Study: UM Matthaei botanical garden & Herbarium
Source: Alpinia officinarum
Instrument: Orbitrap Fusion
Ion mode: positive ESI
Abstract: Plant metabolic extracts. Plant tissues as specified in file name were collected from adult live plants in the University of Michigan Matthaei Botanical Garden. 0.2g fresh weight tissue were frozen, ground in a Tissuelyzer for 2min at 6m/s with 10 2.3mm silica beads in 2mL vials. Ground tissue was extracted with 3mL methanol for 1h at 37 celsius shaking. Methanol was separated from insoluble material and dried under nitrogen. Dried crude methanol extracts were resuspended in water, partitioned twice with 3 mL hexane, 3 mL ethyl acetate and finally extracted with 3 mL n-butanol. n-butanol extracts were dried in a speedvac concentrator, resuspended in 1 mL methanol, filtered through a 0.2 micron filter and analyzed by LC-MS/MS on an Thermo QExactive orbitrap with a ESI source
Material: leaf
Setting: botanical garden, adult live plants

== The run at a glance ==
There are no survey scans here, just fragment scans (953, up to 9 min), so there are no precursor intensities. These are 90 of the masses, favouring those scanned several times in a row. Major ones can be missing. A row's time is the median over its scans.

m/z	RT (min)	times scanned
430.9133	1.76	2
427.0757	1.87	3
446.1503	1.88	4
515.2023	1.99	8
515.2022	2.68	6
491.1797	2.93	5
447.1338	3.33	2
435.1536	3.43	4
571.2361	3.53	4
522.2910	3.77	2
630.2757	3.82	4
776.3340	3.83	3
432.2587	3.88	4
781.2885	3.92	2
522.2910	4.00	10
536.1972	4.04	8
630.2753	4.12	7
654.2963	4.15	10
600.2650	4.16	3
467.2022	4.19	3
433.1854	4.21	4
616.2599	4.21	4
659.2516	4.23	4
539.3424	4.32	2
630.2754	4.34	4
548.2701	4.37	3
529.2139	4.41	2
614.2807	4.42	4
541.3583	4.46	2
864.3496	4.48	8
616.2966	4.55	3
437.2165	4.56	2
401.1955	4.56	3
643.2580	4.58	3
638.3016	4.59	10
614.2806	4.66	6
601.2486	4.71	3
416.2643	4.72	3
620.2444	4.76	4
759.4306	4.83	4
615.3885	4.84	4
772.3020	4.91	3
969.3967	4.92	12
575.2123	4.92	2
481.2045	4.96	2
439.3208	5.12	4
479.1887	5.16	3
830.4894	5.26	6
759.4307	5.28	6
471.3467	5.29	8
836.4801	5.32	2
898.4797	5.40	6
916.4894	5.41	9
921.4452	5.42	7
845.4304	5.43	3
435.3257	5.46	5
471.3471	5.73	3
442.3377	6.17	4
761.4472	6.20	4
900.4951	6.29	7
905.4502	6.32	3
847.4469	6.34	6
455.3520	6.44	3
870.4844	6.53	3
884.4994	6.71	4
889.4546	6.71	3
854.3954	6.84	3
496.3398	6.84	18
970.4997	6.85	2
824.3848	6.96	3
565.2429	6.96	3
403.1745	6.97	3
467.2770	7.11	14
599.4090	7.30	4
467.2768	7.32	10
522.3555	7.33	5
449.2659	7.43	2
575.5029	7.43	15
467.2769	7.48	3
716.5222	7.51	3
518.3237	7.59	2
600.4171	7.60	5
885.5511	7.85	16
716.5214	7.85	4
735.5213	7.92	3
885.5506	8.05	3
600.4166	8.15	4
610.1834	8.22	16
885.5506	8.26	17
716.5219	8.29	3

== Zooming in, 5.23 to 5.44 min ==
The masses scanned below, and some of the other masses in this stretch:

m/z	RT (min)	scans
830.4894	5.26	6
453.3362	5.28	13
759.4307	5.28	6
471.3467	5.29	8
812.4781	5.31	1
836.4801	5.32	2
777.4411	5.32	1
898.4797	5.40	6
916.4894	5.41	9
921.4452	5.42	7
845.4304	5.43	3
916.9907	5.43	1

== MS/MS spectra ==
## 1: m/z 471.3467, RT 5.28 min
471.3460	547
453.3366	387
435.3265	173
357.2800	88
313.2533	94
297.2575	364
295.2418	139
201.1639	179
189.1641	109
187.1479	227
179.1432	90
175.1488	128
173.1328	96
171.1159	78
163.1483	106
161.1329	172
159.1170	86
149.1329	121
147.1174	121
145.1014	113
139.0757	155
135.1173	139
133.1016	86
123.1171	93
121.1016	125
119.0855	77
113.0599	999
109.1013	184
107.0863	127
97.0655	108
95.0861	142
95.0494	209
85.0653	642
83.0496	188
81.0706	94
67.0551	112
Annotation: Composition C30H47O4+; not identified further. Estimated probability 1.00.
Assigned peaks: m/z 67.0551 C5H7+; m/z 81.0706 C6H9+; m/z 83.0496 C5H7O+; m/z 85.0653 C5H9O+; m/z 95.0494 C6H7O+; m/z 95.0861 C7H11+; m/z 97.0655 C6H9O+; m/z 107.0863 C8H11+; m/z 109.1013 C8H13+; m/z 113.0599 C6H9O2+; m/z 119.0855 C9H11+; m/z 121.1016 C9H13+; m/z 123.1171 C9H15+; m/z 133.1016 C10H13+; m/z 135.1173 C10H15+; m/z 139.0757 C8H11O2+; m/z 145.1014 C11H13+; m/z 147.1174 C11H15+; m/z 149.1329 C11H17+; m/z 159.1170 C12H15+; m/z 161.1329 C12H17+; m/z 163.1483 C12H19+; m/z 173.1328 C13H17+; m/z 175.1488 C13H19+; m/z 179.1432 C12H19O+; m/z 187.1479 C14H19+; m/z 189.1641 C14H21+; m/z 201.1639 C15H21+; m/z 295.2418 C22H31+ (C8H16O4 lost); m/z 297.2575 C22H33+ (C8H14O4 lost); m/z 313.2533 C22H33O+ (C8H14O3 lost); m/z 357.2800 C24H37O2+ (C6H10O2 lost); m/z 435.3265 C30H43O2+ (2 H2O lost); m/z 453.3366 C30H45O3+ (H2O lost); m/z 471.3460 precursor

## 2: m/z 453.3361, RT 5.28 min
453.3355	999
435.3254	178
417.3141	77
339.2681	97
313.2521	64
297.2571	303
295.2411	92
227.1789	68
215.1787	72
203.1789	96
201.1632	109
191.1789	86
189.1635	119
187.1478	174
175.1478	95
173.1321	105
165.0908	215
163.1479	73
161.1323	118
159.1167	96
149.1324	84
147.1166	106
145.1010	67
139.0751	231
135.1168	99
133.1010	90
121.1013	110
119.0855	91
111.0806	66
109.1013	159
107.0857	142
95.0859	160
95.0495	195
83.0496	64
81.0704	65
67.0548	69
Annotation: Composition C30H45O3+; not identified further. Estimated probability 1.00.
Assigned peaks: m/z 67.0548 C5H7+; m/z 81.0704 C6H9+; m/z 83.0496 C5H7O+; m/z 95.0495 C6H7O+; m/z 95.0859 C7H11+; m/z 107.0857 C8H11+; m/z 109.1013 C8H13+; m/z 111.0806 C7H11O+; m/z 119.0855 C9H11+; m/z 121.1013 C9H13+; m/z 133.1010 C10H13+; m/z 135.1168 C10H15+; m/z 139.0751 C8H11O2+; m/z 145.1010 C11H13+; m/z 147.1166 C11H15+; m/z 149.1324 C11H17+; m/z 159.1167 C12H15+; m/z 161.1323 C12H17+; m/z 163.1479 C12H19+; m/z 165.0908 C10H13O2+; m/z 173.1321 C13H17+; m/z 175.1478 C13H19+; m/z 187.1478 C14H19+; m/z 189.1635 C14H21+; m/z 191.1789 C14H23+; m/z 201.1632 C15H21+; m/z 203.1789 C15H23+; m/z 215.1787 C16H23+; m/z 227.1789 C17H23+; m/z 295.2411 C22H31+ (C8H14O3 lost); m/z 297.2571 C22H33+ (C8H12O3 lost); m/z 313.2521 C22H33O+ (C8H12O2 lost); m/z 339.2681 C24H35O+ (C6H10O2 lost); m/z 417.3141 C30H41O+ (2 H2O lost); m/z 435.3254 C30H43O2+ (H2O lost); m/z 453.3355 precursor

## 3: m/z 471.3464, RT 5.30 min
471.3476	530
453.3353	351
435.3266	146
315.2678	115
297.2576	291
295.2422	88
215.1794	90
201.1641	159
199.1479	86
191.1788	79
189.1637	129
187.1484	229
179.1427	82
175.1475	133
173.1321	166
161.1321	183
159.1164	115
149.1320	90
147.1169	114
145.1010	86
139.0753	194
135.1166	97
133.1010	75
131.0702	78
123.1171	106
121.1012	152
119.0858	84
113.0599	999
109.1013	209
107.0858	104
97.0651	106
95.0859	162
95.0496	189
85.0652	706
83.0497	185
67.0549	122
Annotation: Composition C30H47O4+; not identified further. Estimated probability 1.00.
Assigned peaks: m/z 67.0549 C5H7+; m/z 83.0497 C5H7O+; m/z 85.0652 C5H9O+; m/z 95.0496 C6H7O+; m/z 95.0859 C7H11+; m/z 97.0651 C6H9O+; m/z 107.0858 C8H11+; m/z 109.1013 C8H13+; m/z 113.0599 C6H9O2+; m/z 119.0858 C9H11+; m/z 121.1012 C9H13+; m/z 123.1171 C9H15+; m/z 131.0702 C6H11O3+; m/z 133.1010 C10H13+; m/z 135.1166 C10H15+; m/z 139.0753 C8H11O2+; m/z 145.1010 C11H13+; m/z 147.1169 C11H15+; m/z 149.1320 C11H17+; m/z 159.1164 C12H15+; m/z 161.1321 C12H17+; m/z 173.1321 C13H17+; m/z 175.1475 C13H19+; m/z 179.1427 C12H19O+; m/z 187.1484 C14H19+; m/z 189.1637 C14H21+; m/z 191.1788 C14H23+; m/z 199.1479 C15H19+; m/z 201.1641 C15H21+; m/z 215.1794 C16H23+; m/z 295.2422 C22H31+ (C8H16O4 lost); m/z 297.2576 C22H33+ (C8H14O4 lost); m/z 315.2678 C22H35O+ (C8H12O3 lost); m/z 435.3266 C30H43O2+ (2 H2O lost); m/z 453.3353 C30H45O3+ (H2O lost); m/z 471.3476 precursor

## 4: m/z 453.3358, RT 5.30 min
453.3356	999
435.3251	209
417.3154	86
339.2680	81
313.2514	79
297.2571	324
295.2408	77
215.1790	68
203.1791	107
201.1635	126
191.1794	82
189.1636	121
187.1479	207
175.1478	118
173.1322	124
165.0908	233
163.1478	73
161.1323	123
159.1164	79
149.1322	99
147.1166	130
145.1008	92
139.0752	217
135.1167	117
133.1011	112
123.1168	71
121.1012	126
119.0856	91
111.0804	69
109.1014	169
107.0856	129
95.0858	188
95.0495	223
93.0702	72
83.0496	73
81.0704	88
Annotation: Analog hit: Trametenolic acid | CC(C)=CCCC(C(=O)O)C1CCC2(C)C3=C(CCC12C)C1(C)CCC(O)C(C)(C)C1CC3 | [M+H-H2O]+ | delta +13.9793 | +O -H2. Ion formula C30H45O3+. The formula is firmer than the structure.
Assigned peaks: m/z 81.0704 C6H9+; m/z 83.0496 C5H7O+; m/z 93.0702 C7H9+; m/z 95.0495 C6H7O+; m/z 95.0858 C7H11+; m/z 107.0856 C8H11+; m/z 109.1014 C8H13+; m/z 119.0856 C9H11+; m/z 121.1012 C9H13+; m/z 123.1168 C9H15+; m/z 133.1011 C10H13+; m/z 135.1167 C10H15+; m/z 145.1008 C11H13+; m/z 147.1166 C11H15+; m/z 149.1322 C11H17+; m/z 159.1164 C12H15+; m/z 161.1323 C12H17+; m/z 173.1322 C13H17+; m/z 175.1478 C13H19+; m/z 187.1479 C14H19+; m/z 189.1636 C14H21+; m/z 191.1794 C14H23+; m/z 201.1635 C15H21+; m/z 203.1791 C15H23+; m/z 297.2571 C22H33+ (C8H12O3 lost); m/z 453.3356 precursor

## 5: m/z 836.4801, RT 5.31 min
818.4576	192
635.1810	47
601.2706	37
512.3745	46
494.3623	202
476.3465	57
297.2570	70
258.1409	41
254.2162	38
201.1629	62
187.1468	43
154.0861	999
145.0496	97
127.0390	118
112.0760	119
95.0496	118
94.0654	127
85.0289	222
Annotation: Ion formula probably C44H70NO14+. A better scan would help confirm this. Estimated probability 0.74.
Assigned peaks: m/z 85.0289 C4H5O2+; m/z 94.0654 C6H8N+; m/z 95.0496 C6H7O+; m/z 112.0760 C6H10NO+; m/z 127.0390 C6H7O3+; m/z 145.0496 C6H9O4+; m/z 154.0861 C8H12NO2+; m/z 297.2570 C22H33+; m/z 494.3623 C32H48NO3+; m/z 512.3745 C32H50NO4+

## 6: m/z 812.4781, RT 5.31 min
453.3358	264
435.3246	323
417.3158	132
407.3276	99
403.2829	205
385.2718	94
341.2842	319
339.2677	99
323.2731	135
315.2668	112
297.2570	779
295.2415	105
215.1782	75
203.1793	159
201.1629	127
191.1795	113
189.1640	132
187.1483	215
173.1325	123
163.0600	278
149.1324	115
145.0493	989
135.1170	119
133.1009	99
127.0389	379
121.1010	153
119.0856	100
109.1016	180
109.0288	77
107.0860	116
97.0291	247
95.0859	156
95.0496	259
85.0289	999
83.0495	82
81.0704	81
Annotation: C42H70NO14+; most likely C42H66O14 as [M+NH4]+. No structure assigned. Estimated probability 0.97.
Assigned peaks: m/z 81.0704 C6H9+; m/z 83.0495 C5H7O+; m/z 85.0289 C4H5O2+; m/z 95.0496 C6H7O+; m/z 95.0859 C7H11+; m/z 97.0291 C5H5O2+; m/z 107.0860 C8H11+; m/z 109.0288 C6H5O2+; m/z 109.1016 C8H13+; m/z 119.0856 C9H11+; m/z 121.1010 C9H13+; m/z 127.0389 C6H7O3+; m/z 133.1009 C10H13+; m/z 135.1170 C10H15+; m/z 145.0493 C6H9O4+; m/z 149.1324 C11H17+; m/z 163.0600 C6H11O5+; m/z 173.1325 C13H17+; m/z 187.1483 C14H19+; m/z 189.1640 C14H21+; m/z 191.1795 C14H23+; m/z 203.1793 C15H23+; m/z 295.2415 C22H31+; m/z 297.2570 C22H33+; m/z 323.2731 C24H35+; m/z 339.2677 C24H35O+; m/z 341.2842 C24H37O+; m/z 403.2829 C25H39O4+; m/z 417.3158 C30H41O+; m/z 435.3246 C30H43O2+; m/z 453.3358 C30H45O3+

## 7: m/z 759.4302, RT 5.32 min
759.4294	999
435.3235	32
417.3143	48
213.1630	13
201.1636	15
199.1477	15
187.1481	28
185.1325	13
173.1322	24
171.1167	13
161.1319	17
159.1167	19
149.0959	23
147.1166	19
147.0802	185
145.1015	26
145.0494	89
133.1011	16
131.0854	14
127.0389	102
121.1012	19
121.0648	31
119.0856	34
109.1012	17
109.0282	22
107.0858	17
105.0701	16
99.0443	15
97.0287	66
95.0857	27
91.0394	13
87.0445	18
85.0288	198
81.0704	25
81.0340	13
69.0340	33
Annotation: Mass differences fit C12H20O10 to 435.3235. Ranked ion formulas (unconfirmed): C42H63O12+ 0.56; C35H68O15P+ 0.19. Top candidate: [M+H]+ of C42H62O12. Under C42H63O12+: assigned ions: 417.3143 C30H41O+, 213.1630 C16H21+, 201.1636 C15H21+, 199.1477 C15H19+, 187.1481 C14H19+, 185.1325 C14H17+, 173.1322 C13H17+, 171.1167 C13H15+, 161.1319 C12H17+, 159.1167 C12H15+, 149.0959 C10H13O+, 147.1166 C11H15+, 147.0802 C10H11O+, 145.1015 C11H13+, 145.0494 C6H9O4+, 133.1011 C10H13+, 131.0854 C10H11+, 127.0389 C6H7O3+, 121.1012 C9H13+, 121.0648 C8H9O+, 119.0856 C9H11+, 109.1012 C8H13+, 109.0282 C6H5O2+, 107.0858 C8H11+, 105.0701 C8H9+, 99.0443 C5H7O2+, 97.0287 C5H5O2+, 95.0857 C7H11+, 91.0394 C3H7O3+, 87.0445 C4H7O2+, 85.0288 C4H5O2+, 81.0704 C6H9+, 81.0340 C5H5O+, 69.0340 C4H5O+.

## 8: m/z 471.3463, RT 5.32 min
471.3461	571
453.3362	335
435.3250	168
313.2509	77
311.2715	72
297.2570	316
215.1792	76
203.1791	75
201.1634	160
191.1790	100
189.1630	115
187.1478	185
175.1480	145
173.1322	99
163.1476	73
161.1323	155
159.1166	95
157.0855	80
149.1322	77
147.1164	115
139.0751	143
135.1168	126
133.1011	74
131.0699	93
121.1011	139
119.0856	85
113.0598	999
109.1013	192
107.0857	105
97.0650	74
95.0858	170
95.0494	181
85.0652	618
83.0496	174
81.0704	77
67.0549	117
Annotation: Composition C30H47O4+; not identified further. Estimated probability 1.00.
Assigned peaks: m/z 67.0549 C5H7+; m/z 81.0704 C6H9+; m/z 83.0496 C5H7O+; m/z 85.0652 C5H9O+; m/z 95.0494 C6H7O+; m/z 95.0858 C7H11+; m/z 97.0650 C6H9O+; m/z 107.0857 C8H11+; m/z 109.1013 C8H13+; m/z 113.0598 C6H9O2+; m/z 119.0856 C9H11+; m/z 121.1011 C9H13+; m/z 131.0699 C6H11O3+; m/z 133.1011 C10H13+; m/z 135.1168 C10H15+; m/z 139.0751 C8H11O2+; m/z 147.1164 C11H15+; m/z 149.1322 C11H17+; m/z 157.0855 C8H13O3+; m/z 159.1166 C12H15+; m/z 161.1323 C12H17+; m/z 163.1476 C12H19+; m/z 173.1322 C13H17+; m/z 175.1480 C13H19+; m/z 187.1478 C14H19+; m/z 191.1790 C14H23+; m/z 201.1634 C15H21+; m/z 203.1791 C15H23+; m/z 215.1792 C16H23+; m/z 297.2570 C22H33+ (C8H14O4 lost); m/z 435.3250 C30H43O2+ (2 H2O lost); m/z 453.3362 C30H45O3+ (H2O lost); m/z 471.3461 precursor

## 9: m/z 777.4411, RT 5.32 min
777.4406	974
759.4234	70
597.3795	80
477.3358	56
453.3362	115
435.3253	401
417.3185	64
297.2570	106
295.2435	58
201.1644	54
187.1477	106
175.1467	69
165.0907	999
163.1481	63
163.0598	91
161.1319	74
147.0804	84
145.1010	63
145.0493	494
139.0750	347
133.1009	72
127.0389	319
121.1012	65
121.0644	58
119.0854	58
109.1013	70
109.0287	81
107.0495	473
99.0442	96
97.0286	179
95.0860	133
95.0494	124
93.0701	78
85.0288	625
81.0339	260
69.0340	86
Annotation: Ion formula probably C42H65O13+. Estimated probability 0.82.
Assigned peaks: m/z 69.0340 C4H5O+; m/z 81.0339 C5H5O+; m/z 85.0288 C4H5O2+; m/z 93.0701 C7H9+; m/z 95.0494 C6H7O+; m/z 95.0860 C7H11+; m/z 97.0286 C5H5O2+; m/z 99.0442 C5H7O2+; m/z 107.0495 C7H7O+; m/z 109.0287 C6H5O2+; m/z 109.1013 C8H13+; m/z 119.0854 C9H11+; m/z 121.0644 C8H9O+; m/z 121.1012 C9H13+; m/z 127.0389 C6H7O3+; m/z 133.1009 C10H13+; m/z 139.0750 C8H11O2+; m/z 145.0493 C6H9O4+; m/z 145.1010 C11H13+; m/z 147.0804 C10H11O+; m/z 161.1319 C12H17+; m/z 163.0598 C6H11O5+; m/z 163.1481 C12H19+; m/z 165.0907 C10H13O2+; m/z 187.1477 C14H19+; m/z 201.1644 C15H21+; m/z 295.2435 C22H31+; m/z 297.2570 C22H33+; m/z 435.3253 C30H43O2+; m/z 453.3362 C30H45O3+; m/z 477.3358 C32H45O3+; m/z 597.3795 C36H53O7+ (C6H12O6 lost); m/z 777.4406 precursor

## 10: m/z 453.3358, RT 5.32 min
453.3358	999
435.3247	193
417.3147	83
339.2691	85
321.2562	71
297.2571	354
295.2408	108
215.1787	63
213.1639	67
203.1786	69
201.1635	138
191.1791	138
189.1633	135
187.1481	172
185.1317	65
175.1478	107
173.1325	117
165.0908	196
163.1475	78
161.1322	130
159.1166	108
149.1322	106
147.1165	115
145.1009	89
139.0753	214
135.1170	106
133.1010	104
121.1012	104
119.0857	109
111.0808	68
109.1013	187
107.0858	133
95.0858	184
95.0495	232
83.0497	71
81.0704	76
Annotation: Composition C30H45O3+; not identified further. Estimated probability 1.00.
Assigned peaks: m/z 81.0704 C6H9+; m/z 83.0497 C5H7O+; m/z 95.0495 C6H7O+; m/z 95.0858 C7H11+; m/z 107.0858 C8H11+; m/z 109.1013 C8H13+; m/z 111.0808 C7H11O+; m/z 119.0857 C9H11+; m/z 121.1012 C9H13+; m/z 133.1010 C10H13+; m/z 135.1170 C10H15+; m/z 139.0753 C8H11O2+; m/z 145.1009 C11H13+; m/z 147.1165 C11H15+; m/z 149.1322 C11H17+; m/z 159.1166 C12H15+; m/z 161.1322 C12H17+; m/z 163.1475 C12H19+; m/z 165.0908 C10H13O2+; m/z 173.1325 C13H17+; m/z 175.1478 C13H19+; m/z 187.1481 C14H19+; m/z 189.1633 C14H21+; m/z 191.1791 C14H23+; m/z 201.1635 C15H21+; m/z 213.1639 C16H21+; m/z 215.1787 C16H23+; m/z 297.2571 C22H33+ (C8H12O3 lost); m/z 339.2691 C24H35O+ (C6H10O2 lost); m/z 417.3147 C30H41O+ (2 H2O lost); m/z 435.3247 C30H43O2+ (H2O lost); m/z 453.3358 precursor

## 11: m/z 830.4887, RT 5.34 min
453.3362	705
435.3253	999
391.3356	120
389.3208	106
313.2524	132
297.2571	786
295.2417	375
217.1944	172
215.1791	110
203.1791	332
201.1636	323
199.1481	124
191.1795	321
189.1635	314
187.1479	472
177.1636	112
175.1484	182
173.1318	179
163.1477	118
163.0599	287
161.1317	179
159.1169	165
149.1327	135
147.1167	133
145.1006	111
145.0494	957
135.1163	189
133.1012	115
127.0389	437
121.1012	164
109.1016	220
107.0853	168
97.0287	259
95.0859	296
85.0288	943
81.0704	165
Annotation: C42H72NO15+; most likely C42H68O15 as [M+NH4]+. No structure assigned. Estimated probability 0.98.
Assigned peaks: m/z 81.0704 C6H9+; m/z 85.0288 C4H5O2+; m/z 95.0859 C7H11+; m/z 97.0287 C5H5O2+; m/z 107.0853 C8H11+; m/z 109.1016 C8H13+; m/z 121.1012 C9H13+; m/z 127.0389 C6H7O3+; m/z 133.1012 C10H13+; m/z 135.1163 C10H15+; m/z 145.0494 C6H9O4+; m/z 145.1006 C11H13+; m/z 147.1167 C11H15+; m/z 149.1327 C11H17+; m/z 159.1169 C12H15+; m/z 163.0599 C6H11O5+; m/z 163.1477 C12H19+; m/z 173.1318 C13H17+; m/z 175.1484 C13H19+; m/z 177.1636 C13H21+; m/z 187.1479 C14H19+; m/z 189.1635 C14H21+; m/z 191.1795 C14H23+; m/z 199.1481 C15H19+; m/z 201.1636 C15H21+; m/z 203.1791 C15H23+; m/z 215.1791 C16H23+; m/z 217.1944 C16H25+; m/z 295.2417 C22H31+; m/z 297.2571 C22H33+; m/z 313.2524 C22H33O+; m/z 389.3208 C29H41+; m/z 391.3356 C29H43+; m/z 435.3253 C30H43O2+; m/z 453.3362 C30H45O3+

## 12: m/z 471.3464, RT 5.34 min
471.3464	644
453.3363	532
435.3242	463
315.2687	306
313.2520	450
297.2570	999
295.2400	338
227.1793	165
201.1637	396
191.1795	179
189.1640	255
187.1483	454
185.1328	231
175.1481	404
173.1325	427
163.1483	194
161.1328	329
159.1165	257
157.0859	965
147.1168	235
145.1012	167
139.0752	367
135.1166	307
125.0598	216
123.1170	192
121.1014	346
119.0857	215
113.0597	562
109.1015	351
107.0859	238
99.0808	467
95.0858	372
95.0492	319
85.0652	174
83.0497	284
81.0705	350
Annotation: Composition C30H47O4+; not identified further. Estimated probability 1.00.
Assigned peaks: m/z 81.0705 C6H9+; m/z 83.0497 C5H7O+; m/z 85.0652 C5H9O+; m/z 95.0492 C6H7O+; m/z 95.0858 C7H11+; m/z 99.0808 C6H11O+; m/z 107.0859 C8H11+; m/z 109.1015 C8H13+; m/z 113.0597 C6H9O2+; m/z 119.0857 C9H11+; m/z 121.1014 C9H13+; m/z 123.1170 C9H15+; m/z 125.0598 C7H9O2+; m/z 135.1166 C10H15+; m/z 139.0752 C8H11O2+; m/z 145.1012 C11H13+; m/z 147.1168 C11H15+; m/z 157.0859 C8H13O3+; m/z 159.1165 C12H15+; m/z 161.1328 C12H17+; m/z 163.1483 C12H19+; m/z 173.1325 C13H17+; m/z 175.1481 C13H19+; m/z 185.1328 C14H17+; m/z 187.1483 C14H19+; m/z 189.1640 C14H21+; m/z 191.1795 C14H23+; m/z 201.1637 C15H21+; m/z 227.1793 C17H23+; m/z 297.2570 C22H33+ (C8H14O4 lost); m/z 313.2520 C22H33O+ (C8H14O3 lost); m/z 315.2687 C22H35O+ (C8H12O3 lost); m/z 435.3242 C30H43O2+ (2 H2O lost); m/z 453.3363 C30H45O3+ (H2O lost); m/z 471.3464 precursor

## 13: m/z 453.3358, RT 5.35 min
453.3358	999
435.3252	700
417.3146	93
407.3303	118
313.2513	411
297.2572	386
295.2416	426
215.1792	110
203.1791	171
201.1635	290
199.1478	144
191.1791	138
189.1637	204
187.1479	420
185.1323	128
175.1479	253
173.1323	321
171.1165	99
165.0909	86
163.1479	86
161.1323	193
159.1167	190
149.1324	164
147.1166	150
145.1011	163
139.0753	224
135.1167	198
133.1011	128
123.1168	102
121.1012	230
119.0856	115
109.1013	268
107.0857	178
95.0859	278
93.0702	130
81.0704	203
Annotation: Composition C30H45O3+; not identified further. Estimated probability 1.00.
Assigned peaks: m/z 81.0704 C6H9+; m/z 93.0702 C7H9+; m/z 95.0859 C7H11+; m/z 107.0857 C8H11+; m/z 109.1013 C8H13+; m/z 119.0856 C9H11+; m/z 121.1012 C9H13+; m/z 123.1168 C9H15+; m/z 133.1011 C10H13+; m/z 135.1167 C10H15+; m/z 139.0753 C8H11O2+; m/z 145.1011 C11H13+; m/z 147.1166 C11H15+; m/z 149.1324 C11H17+; m/z 159.1167 C12H15+; m/z 161.1323 C12H17+; m/z 163.1479 C12H19+; m/z 165.0909 C10H13O2+; m/z 171.1165 C13H15+; m/z 173.1323 C13H17+; m/z 175.1479 C13H19+; m/z 185.1323 C14H17+; m/z 187.1479 C14H19+; m/z 189.1637 C14H21+; m/z 191.1791 C14H23+; m/z 199.1478 C15H19+; m/z 201.1635 C15H21+; m/z 203.1791 C15H23+; m/z 215.1792 C16H23+; m/z 295.2416 C22H31+ (C8H14O3 lost); m/z 297.2572 C22H33+ (C8H12O3 lost); m/z 407.3303 C29H43O+ (CH2O2 lost); m/z 417.3146 C30H41O+ (2 H2O lost); m/z 435.3252 C30H43O2+ (H2O lost); m/z 453.3358 precursor

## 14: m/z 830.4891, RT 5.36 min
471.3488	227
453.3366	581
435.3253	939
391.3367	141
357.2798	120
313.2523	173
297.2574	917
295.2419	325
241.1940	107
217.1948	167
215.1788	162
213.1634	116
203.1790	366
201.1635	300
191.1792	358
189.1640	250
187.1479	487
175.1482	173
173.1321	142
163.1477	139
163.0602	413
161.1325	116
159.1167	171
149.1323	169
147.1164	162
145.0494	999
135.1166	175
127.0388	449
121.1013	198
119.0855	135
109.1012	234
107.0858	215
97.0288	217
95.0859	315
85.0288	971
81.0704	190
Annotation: C42H72NO15+; most likely C42H68O15 as [M+NH4]+. No structure assigned. Estimated probability 0.98.
Assigned peaks: m/z 81.0704 C6H9+; m/z 85.0288 C4H5O2+; m/z 95.0859 C7H11+; m/z 97.0288 C5H5O2+; m/z 107.0858 C8H11+; m/z 109.1012 C8H13+; m/z 119.0855 C9H11+; m/z 121.1013 C9H13+; m/z 127.0388 C6H7O3+; m/z 135.1166 C10H15+; m/z 145.0494 C6H9O4+; m/z 147.1164 C11H15+; m/z 149.1323 C11H17+; m/z 159.1167 C12H15+; m/z 161.1325 C12H17+; m/z 163.0602 C6H11O5+; m/z 163.1477 C12H19+; m/z 173.1321 C13H17+; m/z 175.1482 C13H19+; m/z 187.1479 C14H19+; m/z 189.1640 C14H21+; m/z 191.1792 C14H23+; m/z 201.1635 C15H21+; m/z 203.1790 C15H23+; m/z 213.1634 C16H21+; m/z 215.1788 C16H23+; m/z 217.1948 C16H25+; m/z 295.2419 C22H31+; m/z 297.2574 C22H33+; m/z 313.2523 C22H33O+; m/z 357.2798 C24H37O2+; m/z 391.3367 C29H43+; m/z 435.3253 C30H43O2+; m/z 453.3366 C30H45O3+; m/z 471.3488 C30H47O4+

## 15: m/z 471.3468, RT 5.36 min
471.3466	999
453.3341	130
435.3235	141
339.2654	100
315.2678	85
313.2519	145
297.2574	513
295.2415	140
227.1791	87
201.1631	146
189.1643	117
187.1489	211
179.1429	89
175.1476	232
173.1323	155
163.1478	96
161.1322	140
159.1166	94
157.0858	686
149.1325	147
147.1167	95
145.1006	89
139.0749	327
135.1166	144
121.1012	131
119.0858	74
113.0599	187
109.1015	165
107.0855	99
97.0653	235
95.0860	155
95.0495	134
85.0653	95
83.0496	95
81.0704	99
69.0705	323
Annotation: Composition C30H47O4+; not identified further. Estimated probability 1.00.
Assigned peaks: m/z 69.0705 C5H9+; m/z 81.0704 C6H9+; m/z 83.0496 C5H7O+; m/z 85.0653 C5H9O+; m/z 95.0495 C6H7O+; m/z 95.0860 C7H11+; m/z 97.0653 C6H9O+; m/z 107.0855 C8H11+; m/z 109.1015 C8H13+; m/z 113.0599 C6H9O2+; m/z 119.0858 C9H11+; m/z 121.1012 C9H13+; m/z 135.1166 C10H15+; m/z 139.0749 C8H11O2+; m/z 145.1006 C11H13+; m/z 147.1167 C11H15+; m/z 149.1325 C11H17+; m/z 157.0858 C8H13O3+; m/z 159.1166 C12H15+; m/z 161.1322 C12H17+; m/z 163.1478 C12H19+; m/z 173.1323 C13H17+; m/z 175.1476 C13H19+; m/z 179.1429 C12H19O+; m/z 187.1489 C14H19+; m/z 189.1643 C14H21+; m/z 201.1631 C15H21+; m/z 227.1791 C17H23+; m/z 295.2415 C22H31+ (C8H16O4 lost); m/z 297.2574 C22H33+ (C8H14O4 lost); m/z 313.2519 C22H33O+ (C8H14O3 lost); m/z 315.2678 C22H35O+ (C8H12O3 lost); m/z 471.3466 precursor

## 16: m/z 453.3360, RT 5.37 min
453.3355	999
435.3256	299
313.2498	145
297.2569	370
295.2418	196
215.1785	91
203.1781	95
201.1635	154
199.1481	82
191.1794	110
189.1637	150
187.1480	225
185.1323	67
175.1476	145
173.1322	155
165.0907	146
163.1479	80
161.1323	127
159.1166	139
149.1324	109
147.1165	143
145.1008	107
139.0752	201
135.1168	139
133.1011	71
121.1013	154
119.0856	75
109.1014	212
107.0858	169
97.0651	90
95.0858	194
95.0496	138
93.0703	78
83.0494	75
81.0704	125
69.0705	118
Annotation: Level 3: related to the [M+H-H2O]+ ion of Trametenolic acid, CC(C)=CCCC(C(=O)O)C1CCC2(C)C3=C(CCC12C)C1(C)CCC(O)C(C)(C)C1CC3, with +O -H2 (+13.9793 Da). That gives C30H45O3+. The scaffold is a hypothesis.
Assigned peaks: m/z 69.0705 C5H9+; m/z 81.0704 C6H9+; m/z 83.0494 C5H7O+; m/z 93.0703 C7H9+; m/z 95.0496 C6H7O+; m/z 95.0858 C7H11+; m/z 97.0651 C6H9O+; m/z 107.0858 C8H11+; m/z 109.1014 C8H13+; m/z 119.0856 C9H11+; m/z 121.1013 C9H13+; m/z 133.1011 C10H13+; m/z 135.1168 C10H15+; m/z 145.1008 C11H13+; m/z 147.1165 C11H15+; m/z 149.1324 C11H17+; m/z 159.1166 C12H15+; m/z 161.1323 C12H17+; m/z 173.1322 C13H17+; m/z 175.1476 C13H19+; m/z 185.1323 C14H17+; m/z 187.1480 C14H19+; m/z 189.1637 C14H21+; m/z 191.1794 C14H23+; m/z 199.1481 C15H19+; m/z 201.1635 C15H21+; m/z 297.2569 C22H33+ (C8H12O3 lost); m/z 453.3355 precursor

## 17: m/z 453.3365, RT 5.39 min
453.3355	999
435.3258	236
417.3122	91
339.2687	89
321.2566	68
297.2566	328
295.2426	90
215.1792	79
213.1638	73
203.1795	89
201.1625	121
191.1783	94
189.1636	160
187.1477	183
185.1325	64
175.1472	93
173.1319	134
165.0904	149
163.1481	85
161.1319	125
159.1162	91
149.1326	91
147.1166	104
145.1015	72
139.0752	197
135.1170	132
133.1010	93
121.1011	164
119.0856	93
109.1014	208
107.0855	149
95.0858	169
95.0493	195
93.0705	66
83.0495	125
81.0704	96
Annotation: Level 3: related to the [M+H-H2O]+ ion of Trametenolic acid, CC(C)=CCCC(C(=O)O)C1CCC2(C)C3=C(CCC12C)C1(C)CCC(O)C(C)(C)C1CC3, with +O -H2 (+13.9793 Da). That gives C30H45O3+. The scaffold is a hypothesis.
Assigned peaks: m/z 81.0704 C6H9+; m/z 83.0495 C5H7O+; m/z 93.0705 C7H9+; m/z 95.0493 C6H7O+; m/z 95.0858 C7H11+; m/z 107.0855 C8H11+; m/z 109.1014 C8H13+; m/z 119.0856 C9H11+; m/z 121.1011 C9H13+; m/z 133.1010 C10H13+; m/z 135.1170 C10H15+; m/z 145.1015 C11H13+; m/z 147.1166 C11H15+; m/z 149.1326 C11H17+; m/z 159.1162 C12H15+; m/z 161.1319 C12H17+; m/z 173.1319 C13H17+; m/z 185.1325 C14H17+; m/z 187.1477 C14H19+; m/z 189.1636 C14H21+; m/z 203.1795 C15H23+; m/z 297.2566 C22H33+ (C8H12O3 lost); m/z 453.3355 precursor

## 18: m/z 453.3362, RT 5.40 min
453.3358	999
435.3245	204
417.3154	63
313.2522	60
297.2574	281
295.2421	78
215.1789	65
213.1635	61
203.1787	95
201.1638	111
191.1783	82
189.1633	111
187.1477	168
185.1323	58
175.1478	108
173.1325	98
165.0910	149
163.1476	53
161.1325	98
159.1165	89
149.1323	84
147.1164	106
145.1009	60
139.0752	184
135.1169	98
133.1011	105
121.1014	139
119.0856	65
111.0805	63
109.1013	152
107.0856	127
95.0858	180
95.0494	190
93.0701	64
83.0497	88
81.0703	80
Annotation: Level 3: related to the [M+H-H2O]+ ion of Trametenolic acid, CC(C)=CCCC(C(=O)O)C1CCC2(C)C3=C(CCC12C)C1(C)CCC(O)C(C)(C)C1CC3, with +O -H2 (+13.9793 Da). Ion formula C30H45O3+. The formula is firmer than the structure.
Assigned peaks: m/z 81.0703 C6H9+; m/z 83.0497 C5H7O+; m/z 93.0701 C7H9+; m/z 95.0494 C6H7O+; m/z 95.0858 C7H11+; m/z 107.0856 C8H11+; m/z 109.1013 C8H13+; m/z 119.0856 C9H11+; m/z 121.1014 C9H13+; m/z 133.1011 C10H13+; m/z 135.1169 C10H15+; m/z 145.1009 C11H13+; m/z 147.1164 C11H15+; m/z 149.1323 C11H17+; m/z 159.1165 C12H15+; m/z 161.1325 C12H17+; m/z 173.1325 C13H17+; m/z 175.1478 C13H19+; m/z 185.1323 C14H17+; m/z 187.1477 C14H19+; m/z 189.1633 C14H21+; m/z 201.1638 C15H21+; m/z 203.1787 C15H23+; m/z 297.2574 C22H33+ (C8H12O3 lost); m/z 453.3358 precursor

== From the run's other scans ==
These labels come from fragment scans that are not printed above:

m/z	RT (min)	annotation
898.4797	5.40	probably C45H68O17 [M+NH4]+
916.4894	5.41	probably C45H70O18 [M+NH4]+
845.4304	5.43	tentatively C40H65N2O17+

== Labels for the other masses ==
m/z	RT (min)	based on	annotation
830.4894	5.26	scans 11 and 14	probably C42H68O15 [M+NH4]+
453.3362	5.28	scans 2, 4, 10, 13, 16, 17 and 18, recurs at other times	C30H45O3+ (perhaps background, or a peak's tail)
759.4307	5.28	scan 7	unlabelled
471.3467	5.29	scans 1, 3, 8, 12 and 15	C30H47O4+
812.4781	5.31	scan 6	probably C42H66O14 [M+NH4]+
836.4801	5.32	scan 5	tentatively C44H70NO14+
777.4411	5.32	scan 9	tentatively C42H65O13+
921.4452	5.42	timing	probably [M+Na]+ of the molecule that gives 916.4894 (C45H70O18)
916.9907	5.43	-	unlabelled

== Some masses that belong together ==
- At 5.41 min, 2 masses probably come from one molecule, C45H70O18: 916.4894 [M+NH4]+ and 921.4452 [M+Na]+.